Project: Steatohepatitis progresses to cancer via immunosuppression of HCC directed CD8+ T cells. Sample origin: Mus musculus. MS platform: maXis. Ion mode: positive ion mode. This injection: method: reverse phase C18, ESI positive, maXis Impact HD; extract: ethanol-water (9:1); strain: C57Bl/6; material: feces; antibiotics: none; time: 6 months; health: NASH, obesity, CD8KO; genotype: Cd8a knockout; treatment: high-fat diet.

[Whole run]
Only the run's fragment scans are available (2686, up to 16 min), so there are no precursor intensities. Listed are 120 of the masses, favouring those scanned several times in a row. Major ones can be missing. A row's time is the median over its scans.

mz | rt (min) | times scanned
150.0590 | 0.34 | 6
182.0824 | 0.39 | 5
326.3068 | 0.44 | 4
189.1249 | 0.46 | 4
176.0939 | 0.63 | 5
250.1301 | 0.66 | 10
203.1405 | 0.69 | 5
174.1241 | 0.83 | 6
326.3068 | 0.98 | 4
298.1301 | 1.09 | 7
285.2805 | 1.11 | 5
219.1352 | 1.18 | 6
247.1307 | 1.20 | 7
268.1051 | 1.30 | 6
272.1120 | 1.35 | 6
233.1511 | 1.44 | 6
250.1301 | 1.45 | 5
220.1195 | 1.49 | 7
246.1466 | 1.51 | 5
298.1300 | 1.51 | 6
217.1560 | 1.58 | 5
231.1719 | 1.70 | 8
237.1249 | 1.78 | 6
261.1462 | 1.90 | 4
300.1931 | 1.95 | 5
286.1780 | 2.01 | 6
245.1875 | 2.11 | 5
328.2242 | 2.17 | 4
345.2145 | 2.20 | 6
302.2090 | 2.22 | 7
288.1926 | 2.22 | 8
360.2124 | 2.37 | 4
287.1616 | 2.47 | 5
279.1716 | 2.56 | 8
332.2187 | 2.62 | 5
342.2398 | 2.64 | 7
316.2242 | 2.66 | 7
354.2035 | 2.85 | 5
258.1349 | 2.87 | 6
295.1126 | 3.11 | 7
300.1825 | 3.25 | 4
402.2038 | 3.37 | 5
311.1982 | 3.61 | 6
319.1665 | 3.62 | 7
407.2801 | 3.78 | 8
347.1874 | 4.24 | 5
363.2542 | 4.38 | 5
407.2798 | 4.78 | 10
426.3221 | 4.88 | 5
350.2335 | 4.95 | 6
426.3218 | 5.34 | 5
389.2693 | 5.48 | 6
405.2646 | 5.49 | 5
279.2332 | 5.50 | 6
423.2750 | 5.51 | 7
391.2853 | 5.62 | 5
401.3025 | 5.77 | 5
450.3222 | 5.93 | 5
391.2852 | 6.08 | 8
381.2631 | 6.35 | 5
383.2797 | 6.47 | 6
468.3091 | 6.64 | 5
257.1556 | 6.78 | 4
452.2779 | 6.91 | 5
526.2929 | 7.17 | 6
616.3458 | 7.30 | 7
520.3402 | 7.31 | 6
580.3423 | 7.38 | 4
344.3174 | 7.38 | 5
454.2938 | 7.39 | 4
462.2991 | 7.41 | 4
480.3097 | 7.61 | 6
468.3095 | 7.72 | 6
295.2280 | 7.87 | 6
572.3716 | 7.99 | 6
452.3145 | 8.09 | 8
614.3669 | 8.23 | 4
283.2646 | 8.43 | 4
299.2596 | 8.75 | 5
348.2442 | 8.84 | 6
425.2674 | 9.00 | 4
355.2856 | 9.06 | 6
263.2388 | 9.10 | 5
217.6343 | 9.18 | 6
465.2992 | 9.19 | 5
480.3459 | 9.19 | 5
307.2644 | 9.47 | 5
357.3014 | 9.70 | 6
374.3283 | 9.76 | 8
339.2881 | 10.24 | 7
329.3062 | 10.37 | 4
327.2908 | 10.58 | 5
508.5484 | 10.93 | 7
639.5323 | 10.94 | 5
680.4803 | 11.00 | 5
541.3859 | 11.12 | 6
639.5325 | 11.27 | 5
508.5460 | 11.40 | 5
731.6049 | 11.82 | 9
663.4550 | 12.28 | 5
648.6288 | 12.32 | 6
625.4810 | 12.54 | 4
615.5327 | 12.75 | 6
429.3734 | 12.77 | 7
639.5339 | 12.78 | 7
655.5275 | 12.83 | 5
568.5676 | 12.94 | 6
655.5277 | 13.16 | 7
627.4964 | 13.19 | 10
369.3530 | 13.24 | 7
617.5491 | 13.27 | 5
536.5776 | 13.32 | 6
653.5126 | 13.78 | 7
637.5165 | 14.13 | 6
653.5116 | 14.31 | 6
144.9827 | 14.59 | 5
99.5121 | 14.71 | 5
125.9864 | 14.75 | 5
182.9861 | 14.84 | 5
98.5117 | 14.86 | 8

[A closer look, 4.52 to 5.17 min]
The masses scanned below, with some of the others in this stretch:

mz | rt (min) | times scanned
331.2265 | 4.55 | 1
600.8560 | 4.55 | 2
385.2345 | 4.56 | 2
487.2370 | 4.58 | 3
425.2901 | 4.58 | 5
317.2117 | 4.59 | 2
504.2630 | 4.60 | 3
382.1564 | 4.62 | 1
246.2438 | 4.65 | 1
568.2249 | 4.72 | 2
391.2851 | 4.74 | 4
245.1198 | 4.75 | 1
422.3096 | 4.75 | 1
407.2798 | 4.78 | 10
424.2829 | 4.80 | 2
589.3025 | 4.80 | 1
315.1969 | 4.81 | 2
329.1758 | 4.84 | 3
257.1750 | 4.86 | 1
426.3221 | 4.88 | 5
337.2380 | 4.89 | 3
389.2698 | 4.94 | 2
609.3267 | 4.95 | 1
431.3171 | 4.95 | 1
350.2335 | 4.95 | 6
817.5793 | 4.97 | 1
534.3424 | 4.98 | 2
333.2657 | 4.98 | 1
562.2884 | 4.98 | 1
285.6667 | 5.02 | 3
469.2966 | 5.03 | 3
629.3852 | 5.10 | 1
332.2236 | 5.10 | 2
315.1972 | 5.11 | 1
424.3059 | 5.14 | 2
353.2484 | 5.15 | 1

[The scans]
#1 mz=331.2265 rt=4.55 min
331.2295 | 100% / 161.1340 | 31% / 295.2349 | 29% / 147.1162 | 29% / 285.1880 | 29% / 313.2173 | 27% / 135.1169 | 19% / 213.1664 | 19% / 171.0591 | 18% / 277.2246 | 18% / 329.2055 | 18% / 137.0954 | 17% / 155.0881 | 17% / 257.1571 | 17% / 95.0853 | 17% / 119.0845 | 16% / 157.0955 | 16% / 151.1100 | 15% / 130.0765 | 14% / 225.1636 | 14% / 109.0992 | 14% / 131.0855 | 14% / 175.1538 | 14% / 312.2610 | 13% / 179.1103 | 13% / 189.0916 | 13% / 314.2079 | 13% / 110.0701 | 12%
Tentative composition C21H31O3+.

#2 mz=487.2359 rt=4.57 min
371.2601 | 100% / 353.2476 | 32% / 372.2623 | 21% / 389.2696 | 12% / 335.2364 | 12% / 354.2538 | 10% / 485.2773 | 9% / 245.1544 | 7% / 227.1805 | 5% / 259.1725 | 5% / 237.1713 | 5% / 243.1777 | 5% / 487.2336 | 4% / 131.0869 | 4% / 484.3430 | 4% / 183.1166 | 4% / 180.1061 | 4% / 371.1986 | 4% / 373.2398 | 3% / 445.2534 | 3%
Likely formula C24H38O8S ([M+H]+, ion C24H39O8S+). Class: Steroids and steroid derivatives.
Structure candidates for C24H38O8S [M+H]+, most likely first:
CC(CCC(=O)O)C1CCC2C3C(OS(=O)(=O)O)CC4CC(=O)CCC4(C)C3CC(O)C12C, p=32%
CC(CCC(=O)O)C1CCC2C3C(O)CC4CC(=O)CCC4(C)C3CC(OS(=O)(=O)O)C12C (in silico), p=4%
CC(CCC(=O)O)C1CCC2C3C(O)C=C4CC(OS(=O)(=O)O)CCC4(C)C3CC(O)C12C (in silico), p=3%
none of these, p=61%
Annotated peaks:
131.0869 C10H11+
227.1805 C17H23+
237.1713 C11H25O5+
243.1777 C14H27OS+
245.1544 C16H21O2+
259.1725 C14H27O2S+
371.2601 C21H39O3S+
389.2696 C24H37O4+ (loss of H2O4S)
487.2336 C24H39O8S+ precursor

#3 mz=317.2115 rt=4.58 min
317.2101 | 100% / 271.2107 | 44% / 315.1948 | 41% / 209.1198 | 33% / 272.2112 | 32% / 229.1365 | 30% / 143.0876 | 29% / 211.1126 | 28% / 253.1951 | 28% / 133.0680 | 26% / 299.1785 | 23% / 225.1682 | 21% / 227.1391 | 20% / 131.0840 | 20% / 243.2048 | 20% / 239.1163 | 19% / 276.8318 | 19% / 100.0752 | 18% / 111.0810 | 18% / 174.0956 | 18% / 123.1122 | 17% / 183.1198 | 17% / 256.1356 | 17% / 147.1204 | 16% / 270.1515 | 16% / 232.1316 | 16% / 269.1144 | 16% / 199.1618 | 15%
Likely formula C20H28O3 ([M+H]+, ion C20H29O3+). Much of the strong signal is not assigned to this ion.

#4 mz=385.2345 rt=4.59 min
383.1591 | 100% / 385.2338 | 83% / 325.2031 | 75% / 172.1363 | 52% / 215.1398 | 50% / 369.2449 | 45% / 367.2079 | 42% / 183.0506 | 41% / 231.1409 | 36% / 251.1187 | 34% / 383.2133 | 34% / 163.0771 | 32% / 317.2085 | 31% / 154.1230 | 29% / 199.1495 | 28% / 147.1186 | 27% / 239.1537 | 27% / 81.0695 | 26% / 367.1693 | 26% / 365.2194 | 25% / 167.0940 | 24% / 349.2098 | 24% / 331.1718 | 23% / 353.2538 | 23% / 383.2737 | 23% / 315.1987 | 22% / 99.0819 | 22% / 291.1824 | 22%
Tentative composition C22H34NaO4+. This ion alone may not settle the call. Much of the strong signal is not assigned to this ion.

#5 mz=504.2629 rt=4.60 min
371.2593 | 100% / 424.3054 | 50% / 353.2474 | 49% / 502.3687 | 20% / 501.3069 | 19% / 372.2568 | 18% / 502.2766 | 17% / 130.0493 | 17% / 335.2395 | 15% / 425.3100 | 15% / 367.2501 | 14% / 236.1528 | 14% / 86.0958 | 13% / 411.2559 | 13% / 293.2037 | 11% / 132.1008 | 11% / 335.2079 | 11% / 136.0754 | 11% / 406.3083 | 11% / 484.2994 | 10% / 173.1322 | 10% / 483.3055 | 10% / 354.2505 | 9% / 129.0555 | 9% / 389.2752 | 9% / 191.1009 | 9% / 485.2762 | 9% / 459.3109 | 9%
Elutes with scan 2, and the two masses fit one molecule, C24H38O8S, as [M+H]+ there and [M+NH4]+ here. The ion is then C24H42NO8S+.
Annotated peaks:
129.0555 C6H9O3+
173.1322 C13H17+
335.2079 C16H31O7+
335.2395 C21H35OS+
371.2593 C21H39O3S+
389.2752 C21H41O4S+
411.2559 C23H39O4S+ (loss of CH3NO4)
424.3054 C24H42NO5+ (loss of SO3)

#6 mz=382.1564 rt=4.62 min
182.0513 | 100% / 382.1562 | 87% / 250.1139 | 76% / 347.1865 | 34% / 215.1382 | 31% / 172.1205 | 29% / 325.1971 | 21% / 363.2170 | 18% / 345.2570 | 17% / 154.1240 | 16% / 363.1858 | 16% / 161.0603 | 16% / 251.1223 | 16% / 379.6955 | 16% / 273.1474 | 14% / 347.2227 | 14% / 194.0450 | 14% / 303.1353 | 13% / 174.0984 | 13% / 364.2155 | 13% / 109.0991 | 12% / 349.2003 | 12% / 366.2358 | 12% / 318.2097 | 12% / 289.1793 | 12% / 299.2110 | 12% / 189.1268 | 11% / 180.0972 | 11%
Likely formula C16H23N5O4S ([M+H]+, ion C16H24N5O4S+). A better scan would help confirm this.
Structure candidates for C16H23N5O4S [M+H]+, most likely first:
CSc1nc(NCC=C(C)C)c2ncn(C3OC(CO)C(O)C3O)c2n1, p=30%
C=C(C)CCNc1nc(SC)nc2c1ncn2C1OC(CO)C(O)C1O, p=3%
none of these, p=67%
Annotated peaks:
154.1240 C9H16NO+
161.0603 C10H9O2+
172.1205 C6H14N5O+
174.0984 C5H12N5O2+
189.1268 C13H17O+
251.1223 C13H19N2OS+
382.1562 C16H24N5O4S+ precursor

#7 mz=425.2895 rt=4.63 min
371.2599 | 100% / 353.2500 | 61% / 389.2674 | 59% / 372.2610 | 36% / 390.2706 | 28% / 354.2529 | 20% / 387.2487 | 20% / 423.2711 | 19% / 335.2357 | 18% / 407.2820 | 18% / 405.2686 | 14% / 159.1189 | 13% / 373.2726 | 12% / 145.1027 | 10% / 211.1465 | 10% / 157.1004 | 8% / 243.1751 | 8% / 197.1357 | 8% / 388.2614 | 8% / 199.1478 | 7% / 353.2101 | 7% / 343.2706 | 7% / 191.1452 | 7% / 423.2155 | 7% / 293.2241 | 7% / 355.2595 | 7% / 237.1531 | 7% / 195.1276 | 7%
Likely formula C24H40O6 ([M+H]+, ion C24H41O6+). Class: Steroids and steroid derivatives.
Annotated peaks:
145.1027 C11H13+
157.1004 C12H13+
199.1478 C15H19+
335.2357 C24H31O+
353.2500 C24H33O2+
371.2599 C24H35O3+ (loss of 3 H2O)
389.2674 C24H37O4+ (loss of 2 H2O)
407.2820 C24H39O5+ (loss of H2O)

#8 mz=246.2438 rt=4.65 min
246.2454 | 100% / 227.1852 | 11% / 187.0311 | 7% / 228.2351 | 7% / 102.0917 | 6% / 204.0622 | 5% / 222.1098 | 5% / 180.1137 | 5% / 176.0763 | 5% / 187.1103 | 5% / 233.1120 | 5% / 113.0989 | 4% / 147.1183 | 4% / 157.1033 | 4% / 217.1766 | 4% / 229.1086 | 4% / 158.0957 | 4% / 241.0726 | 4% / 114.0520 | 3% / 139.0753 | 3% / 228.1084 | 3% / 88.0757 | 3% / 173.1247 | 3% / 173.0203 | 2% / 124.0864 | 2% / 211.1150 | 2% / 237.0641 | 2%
Tentative composition C14H32NO2+.

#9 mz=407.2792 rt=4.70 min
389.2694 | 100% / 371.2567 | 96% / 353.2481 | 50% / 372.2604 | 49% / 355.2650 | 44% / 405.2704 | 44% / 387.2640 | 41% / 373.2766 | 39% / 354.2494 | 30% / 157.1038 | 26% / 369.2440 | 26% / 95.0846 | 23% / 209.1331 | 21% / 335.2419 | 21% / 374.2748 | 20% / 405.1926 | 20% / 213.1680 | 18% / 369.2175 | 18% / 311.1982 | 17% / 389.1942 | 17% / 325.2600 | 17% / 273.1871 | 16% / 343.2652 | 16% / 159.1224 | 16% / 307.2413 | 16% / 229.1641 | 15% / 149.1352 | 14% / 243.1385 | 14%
Ion formula C24H39O5+; adduct and structure open.

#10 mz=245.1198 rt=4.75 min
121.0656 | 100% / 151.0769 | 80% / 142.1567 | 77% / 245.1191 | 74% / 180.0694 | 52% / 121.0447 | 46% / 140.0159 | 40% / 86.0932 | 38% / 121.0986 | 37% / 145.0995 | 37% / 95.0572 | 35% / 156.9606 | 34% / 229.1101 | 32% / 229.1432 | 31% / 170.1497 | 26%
Tentative composition C15H17O3+. A better scan would help confirm this. Much of the strong signal is not assigned to this ion.

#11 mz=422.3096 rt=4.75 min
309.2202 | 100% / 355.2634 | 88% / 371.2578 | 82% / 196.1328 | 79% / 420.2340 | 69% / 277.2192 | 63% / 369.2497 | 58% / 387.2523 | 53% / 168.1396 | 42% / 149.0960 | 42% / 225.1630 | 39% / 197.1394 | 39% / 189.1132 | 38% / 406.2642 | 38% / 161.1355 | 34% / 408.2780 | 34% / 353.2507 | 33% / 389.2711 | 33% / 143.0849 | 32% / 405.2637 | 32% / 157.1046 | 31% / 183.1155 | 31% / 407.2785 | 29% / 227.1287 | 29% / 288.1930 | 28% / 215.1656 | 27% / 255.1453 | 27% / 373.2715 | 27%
Small ions: 168.1396 C10H18NO+.

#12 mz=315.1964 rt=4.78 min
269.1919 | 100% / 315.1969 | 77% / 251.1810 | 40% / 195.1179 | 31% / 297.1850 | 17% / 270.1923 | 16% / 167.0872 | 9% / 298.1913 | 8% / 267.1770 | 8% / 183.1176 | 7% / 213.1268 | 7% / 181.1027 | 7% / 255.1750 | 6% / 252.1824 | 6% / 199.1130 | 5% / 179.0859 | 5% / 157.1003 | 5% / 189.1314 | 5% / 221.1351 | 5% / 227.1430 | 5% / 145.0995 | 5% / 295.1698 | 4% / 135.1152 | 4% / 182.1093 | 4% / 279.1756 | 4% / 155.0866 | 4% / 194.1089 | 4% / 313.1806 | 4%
Ion formula C20H27O3+; adduct and structure open. Class: Prenol lipids.
Annotated peaks:
155.0866 C12H11+
157.1003 C12H13+
167.0872 C13H11+
181.1027 C14H13+
183.1176 C14H15+
195.1179 C15H15+
199.1130 C14H15O+
213.1268 C15H17O+
227.1430 C16H19O+ (loss of C4H8O2)
251.1810 C19H23+ (loss of CH2O2 + H2O)
255.1750 C18H23O+ (loss of C2H4O2)
267.1770 C19H23O+ (loss of CH4O2)
269.1919 C19H25O+ (loss of CH2O2)
279.1756 C20H23O+ (loss of 2 H2O)
297.1850 C20H25O2+ (loss of H2O)
315.1969 C20H27O3+ precursor

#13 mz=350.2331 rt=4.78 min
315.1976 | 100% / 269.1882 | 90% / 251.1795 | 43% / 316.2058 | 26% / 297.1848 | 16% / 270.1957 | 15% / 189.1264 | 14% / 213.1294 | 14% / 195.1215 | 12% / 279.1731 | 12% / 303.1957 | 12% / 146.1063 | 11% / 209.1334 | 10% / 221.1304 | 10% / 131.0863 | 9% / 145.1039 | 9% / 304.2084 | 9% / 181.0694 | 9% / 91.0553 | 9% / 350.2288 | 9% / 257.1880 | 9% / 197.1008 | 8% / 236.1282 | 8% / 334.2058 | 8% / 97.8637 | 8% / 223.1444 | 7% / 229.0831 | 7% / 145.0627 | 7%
Likely formula C20H28O4 ([M+NH4]+, ion C20H32NO4+).
Annotated peaks:
91.0553 C7H7+
131.0863 C10H11+
189.1264 C13H17O+
236.1282 C13H18NO3+
251.1795 C19H23+
279.1731 C20H23O+
297.1848 C20H25O2+ (loss of 2 H2O + NH3)
303.1957 C19H27O3+ (loss of CH5NO)
315.1976 C20H27O3+ (loss of H2O + NH3)

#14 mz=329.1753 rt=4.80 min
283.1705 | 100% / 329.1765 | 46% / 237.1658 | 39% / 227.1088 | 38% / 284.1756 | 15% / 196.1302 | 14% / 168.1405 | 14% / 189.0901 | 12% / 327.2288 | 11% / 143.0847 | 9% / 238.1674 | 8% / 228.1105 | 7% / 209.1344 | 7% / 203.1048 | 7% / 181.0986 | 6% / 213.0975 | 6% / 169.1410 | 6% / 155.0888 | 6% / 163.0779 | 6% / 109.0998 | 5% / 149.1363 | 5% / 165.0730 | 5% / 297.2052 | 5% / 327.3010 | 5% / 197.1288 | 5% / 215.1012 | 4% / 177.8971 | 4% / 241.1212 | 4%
Ion formula C20H25O4+; adduct and structure open. A better scan would help confirm this.
Annotated peaks:
143.0847 C11H11+
189.0901 C12H13O2+
209.1344 C16H17+
227.1088 C15H15O2+
237.1658 C18H21+ (loss of C2H4O4)
241.1212 C16H17O2+ (loss of C4H8O2)
283.1705 C19H23O2+ (loss of CH2O2)
329.1765 C20H25O4+ precursor

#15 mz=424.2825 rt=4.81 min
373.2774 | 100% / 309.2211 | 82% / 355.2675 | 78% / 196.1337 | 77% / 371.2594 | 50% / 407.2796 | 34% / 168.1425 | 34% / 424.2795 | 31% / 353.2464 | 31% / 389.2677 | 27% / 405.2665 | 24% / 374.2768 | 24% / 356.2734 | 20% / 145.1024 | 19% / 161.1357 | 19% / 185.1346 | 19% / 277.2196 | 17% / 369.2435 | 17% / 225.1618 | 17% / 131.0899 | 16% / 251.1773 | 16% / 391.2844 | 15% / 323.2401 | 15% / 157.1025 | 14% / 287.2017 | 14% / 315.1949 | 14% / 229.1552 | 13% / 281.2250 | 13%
Likely formula C22H37N3O5 ([M+H]+, ion C22H38N3O5+). A better scan would help confirm this.
Annotated peaks:
145.1024 C11H13+
157.1025 C12H13+
196.1337 C11H18NO2+
225.1618 C12H21N2O2+
229.1552 C11H21N2O3+
251.1773 C14H23N2O2+
287.2017 C19H27O2+
353.2464 C19H33N2O4+ (loss of C3H5NO)
424.2795 C22H38N3O5+ precursor

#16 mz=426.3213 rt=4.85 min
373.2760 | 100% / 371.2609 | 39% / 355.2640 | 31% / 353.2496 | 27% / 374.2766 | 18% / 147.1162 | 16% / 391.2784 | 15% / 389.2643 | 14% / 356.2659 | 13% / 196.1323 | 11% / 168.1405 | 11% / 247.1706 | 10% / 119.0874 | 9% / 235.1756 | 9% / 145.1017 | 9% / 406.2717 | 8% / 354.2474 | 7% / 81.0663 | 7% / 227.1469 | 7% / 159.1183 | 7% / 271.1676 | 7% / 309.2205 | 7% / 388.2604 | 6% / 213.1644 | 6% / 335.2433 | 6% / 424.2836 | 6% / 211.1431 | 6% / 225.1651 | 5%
Likely formula C24H40O5 ([M+NH4]+, ion C24H44NO5+). Class: Steroids and steroid derivatives. A better scan would help confirm this.
Structure candidates for C24H40O5 [M+NH4]+, most likely first:
Muricholic acid, CC(CCC(=O)O)C1CCC2C3C(O)C(O)C4CC(O)CCC4(C)C3CCC12C, p=23%
cholic acid, CC(CCC(=O)O)C1CCC2C3C(O)CC4CC(O)CCC4(C)C3CC(O)C12C, p=9%
1beta,3alpha,7alpha-Trihydroxy-5beta-cholan-24-oic Acid, CC(CCC(=O)O)C1CCC2C3C(O)CC4CC(O)CC(O)C4(C)C3CCC12C, p=4%
1,3,12-Trihydroxycholan-24-oic acid, CC(CCC(=O)O)C1CCC2C3CCC4CC(O)CC(O)C4(C)C3CC(O)C12C, p=4%
none of these, p=60%
Annotated peaks:
145.1017 C11H13+
147.1162 C11H15+
159.1183 C12H15+
196.1323 C11H18NO2+
213.1644 C16H21+
225.1651 C17H21+
309.2205 C22H29O+
355.2640 C24H35O2+
373.2760 C24H37O3+ (loss of 2 H2O + NH3)

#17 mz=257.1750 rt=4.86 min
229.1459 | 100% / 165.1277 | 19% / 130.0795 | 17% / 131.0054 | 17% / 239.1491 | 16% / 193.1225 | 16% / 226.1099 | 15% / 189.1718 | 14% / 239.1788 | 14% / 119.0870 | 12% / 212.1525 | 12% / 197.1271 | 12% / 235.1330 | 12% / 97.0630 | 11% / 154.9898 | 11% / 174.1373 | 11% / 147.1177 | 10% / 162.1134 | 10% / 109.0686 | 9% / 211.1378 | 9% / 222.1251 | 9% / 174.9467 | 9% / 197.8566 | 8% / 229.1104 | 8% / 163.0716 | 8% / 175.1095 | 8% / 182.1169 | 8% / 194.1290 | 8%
Ion formula C14H25O4+; adduct and structure open. A better scan would help confirm this. Much of the strong signal is not assigned to this ion.

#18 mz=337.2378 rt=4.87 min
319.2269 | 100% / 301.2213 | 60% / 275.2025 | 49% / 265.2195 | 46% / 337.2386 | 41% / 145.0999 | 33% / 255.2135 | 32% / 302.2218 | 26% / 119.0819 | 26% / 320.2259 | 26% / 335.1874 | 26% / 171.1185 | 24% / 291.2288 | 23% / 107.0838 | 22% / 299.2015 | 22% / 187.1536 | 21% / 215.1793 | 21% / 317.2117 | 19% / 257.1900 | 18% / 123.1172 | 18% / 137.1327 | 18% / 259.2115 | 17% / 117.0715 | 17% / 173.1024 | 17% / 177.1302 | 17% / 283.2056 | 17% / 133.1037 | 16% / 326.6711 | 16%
Ion formula C20H33O4+; adduct and structure open.

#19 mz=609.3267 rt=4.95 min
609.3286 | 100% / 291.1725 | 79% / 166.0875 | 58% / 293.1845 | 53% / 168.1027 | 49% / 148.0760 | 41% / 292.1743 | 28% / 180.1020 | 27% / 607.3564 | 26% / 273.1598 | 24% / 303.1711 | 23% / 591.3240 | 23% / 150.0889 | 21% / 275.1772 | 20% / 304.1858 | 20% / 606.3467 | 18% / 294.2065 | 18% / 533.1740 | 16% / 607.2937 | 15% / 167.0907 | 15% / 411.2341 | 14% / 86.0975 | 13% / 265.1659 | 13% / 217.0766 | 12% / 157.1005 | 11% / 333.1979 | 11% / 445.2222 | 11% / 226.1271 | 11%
Likely formula C33H44N4O7 ([M+H]+, ion C33H45N4O7+). Class: Tetrapyrroles and derivatives. A better scan would help confirm this.
Structure candidates for C33H44N4O7 [M+H]+, most likely first:
CCC1=C(C)C(Cc2[nH]c(Cc3[nH]c(CC4NC(=O)C(C)=C4CCO)c(C)c3CCC(=O)O)c(CCC(=O)O)c2C)NC1=O, p=22%
CC=C1C(=O)NC(Cc2[nH]c(Cc3[nH]c(=CC4NC(=O)C(C)C4CC)c(=CO)c3CCC(=O)O)c(CCC(=O)O)c2C)C1C, p=3%
CCC1C(=O)NC(Cc2[nH]c(Cc3[nH]c(C=C4NC(=O)C(C)C4CC)c(C)c3CCC(=O)O)c(CCC(=O)O)c2C)C1=CO, p=3%
none of these, p=72%
Annotated peaks:
86.0975 C5H12N+
148.0760 C9H10NO+
157.1005 C12H13+
166.0875 C9H12NO2+
168.1027 C9H14NO2+
180.1020 C10H14NO2+
273.1598 C16H21N2O2+
275.1772 C16H23N2O2+
294.2065 C17H28NO3+
303.1711 C17H23N2O3+
304.1858 C13H26N3O5+
333.1979 C22H25N2O+
411.2341 C29H31O2+
591.3240 C33H43N4O6+ (loss of H2O)
609.3286 C33H45N4O7+ precursor

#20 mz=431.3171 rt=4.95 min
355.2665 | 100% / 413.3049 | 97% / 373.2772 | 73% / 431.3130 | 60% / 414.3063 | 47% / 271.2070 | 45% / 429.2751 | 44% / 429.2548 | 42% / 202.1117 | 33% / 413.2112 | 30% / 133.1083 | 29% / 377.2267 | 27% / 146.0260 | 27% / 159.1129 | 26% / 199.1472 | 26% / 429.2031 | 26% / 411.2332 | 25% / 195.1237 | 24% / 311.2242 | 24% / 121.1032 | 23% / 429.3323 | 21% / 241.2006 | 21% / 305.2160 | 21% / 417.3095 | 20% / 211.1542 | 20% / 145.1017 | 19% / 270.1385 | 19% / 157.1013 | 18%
Ion formula C27H43O4+; adduct and structure open. Much of the strong signal is not assigned to this ion.

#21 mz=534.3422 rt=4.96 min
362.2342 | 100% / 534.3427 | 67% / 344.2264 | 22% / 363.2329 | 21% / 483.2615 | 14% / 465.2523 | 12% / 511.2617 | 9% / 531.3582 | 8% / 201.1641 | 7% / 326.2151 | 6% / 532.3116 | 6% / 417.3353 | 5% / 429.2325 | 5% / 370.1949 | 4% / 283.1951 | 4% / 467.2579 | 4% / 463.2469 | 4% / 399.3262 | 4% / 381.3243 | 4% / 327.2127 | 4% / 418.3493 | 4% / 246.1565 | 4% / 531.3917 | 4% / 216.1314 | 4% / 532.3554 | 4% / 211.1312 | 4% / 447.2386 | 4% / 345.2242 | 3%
Tentative composition C30H48NO7+. This ion alone may not settle the call.
Annotated peaks:
201.1641 C15H21+
326.2151 C21H28NO2+
362.2342 C21H32NO4+
399.3262 C27H43O2+
417.3353 C27H45O3+
534.3427 C30H48NO7+ precursor

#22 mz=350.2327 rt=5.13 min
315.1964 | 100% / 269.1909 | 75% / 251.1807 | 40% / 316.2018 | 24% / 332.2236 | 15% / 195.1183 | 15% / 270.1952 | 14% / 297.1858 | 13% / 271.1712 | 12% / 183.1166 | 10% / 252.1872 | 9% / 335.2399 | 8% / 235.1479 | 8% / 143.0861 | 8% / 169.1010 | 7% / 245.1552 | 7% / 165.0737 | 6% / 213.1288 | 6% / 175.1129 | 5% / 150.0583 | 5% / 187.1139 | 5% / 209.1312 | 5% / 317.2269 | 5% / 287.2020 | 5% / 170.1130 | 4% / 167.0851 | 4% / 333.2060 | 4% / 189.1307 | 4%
Ion formula C20H32NO4+; adduct and structure open.
Annotated peaks:
143.0861 C11H11+
167.0851 C13H11+
169.1010 C13H13+
175.1129 C12H15O+
183.1166 C14H15+
235.1479 C18H19+
245.1552 C16H21O2+
251.1807 C19H23+
269.1909 C19H25O+
271.1712 C18H23O2+
287.2020 C19H27O2+ (loss of CH5NO2)
297.1858 C20H25O2+ (loss of 2 H2O + NH3)
315.1964 C20H27O3+ (loss of H2O + NH3)
332.2236 C20H30NO3+ (loss of H2O)
333.2060 C20H29O4+ (loss of NH3)

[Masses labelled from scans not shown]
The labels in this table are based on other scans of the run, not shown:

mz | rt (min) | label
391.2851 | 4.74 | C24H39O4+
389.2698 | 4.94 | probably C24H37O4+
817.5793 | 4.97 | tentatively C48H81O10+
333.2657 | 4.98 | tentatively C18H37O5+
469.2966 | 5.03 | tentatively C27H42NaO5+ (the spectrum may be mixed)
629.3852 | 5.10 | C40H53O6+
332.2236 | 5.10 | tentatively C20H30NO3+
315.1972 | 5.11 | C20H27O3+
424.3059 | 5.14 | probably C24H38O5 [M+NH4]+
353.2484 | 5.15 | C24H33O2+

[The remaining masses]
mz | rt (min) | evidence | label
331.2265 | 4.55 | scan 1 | tentatively C21H31O3+
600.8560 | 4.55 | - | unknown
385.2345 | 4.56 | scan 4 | tentatively C22H34NaO4+ (the spectrum may be mixed)
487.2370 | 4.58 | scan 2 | probably C24H38O8S [M+H]+
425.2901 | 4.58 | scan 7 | probably C24H40O6 [M+H]+
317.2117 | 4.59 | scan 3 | probably C20H28O3 [M+H]+ (the spectrum may be mixed)
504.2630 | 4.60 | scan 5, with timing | probably [M+NH4]+ of the molecule that gives 487.2370 (C24H38O8S)
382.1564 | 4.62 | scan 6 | probably C16H23N5O4S [M+H]+
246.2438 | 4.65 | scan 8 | tentatively C14H32NO2+
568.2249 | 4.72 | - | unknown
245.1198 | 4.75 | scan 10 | tentatively C15H17O3+ (the spectrum may be mixed)
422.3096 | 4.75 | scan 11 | unknown
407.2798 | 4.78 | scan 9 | probably C24H39O5+
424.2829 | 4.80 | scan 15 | probably C22H37N3O5 [M+H]+
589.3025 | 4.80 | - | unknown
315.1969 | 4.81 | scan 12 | C20H27O3+
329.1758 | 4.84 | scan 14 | probably C20H25O4+
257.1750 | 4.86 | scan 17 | probably C14H25O4+ (the spectrum may be mixed)
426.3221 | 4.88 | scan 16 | probably C24H40O5 [M+NH4]+
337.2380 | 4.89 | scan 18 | probably C20H33O4+
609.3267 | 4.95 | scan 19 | probably C33H44N4O7 [M+H]+
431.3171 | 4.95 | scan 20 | probably C27H43O4+ (the spectrum may be mixed)
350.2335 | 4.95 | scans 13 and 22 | probably C20H28O4 [M+NH4]+
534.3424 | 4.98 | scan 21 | tentatively C30H48NO7+
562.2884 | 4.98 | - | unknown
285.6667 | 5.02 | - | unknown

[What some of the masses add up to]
- At 4.58 min, 2 masses probably come from one molecule, C24H38O8S: 487.2370 [M+H]+ and 504.2630 [M+NH4]+.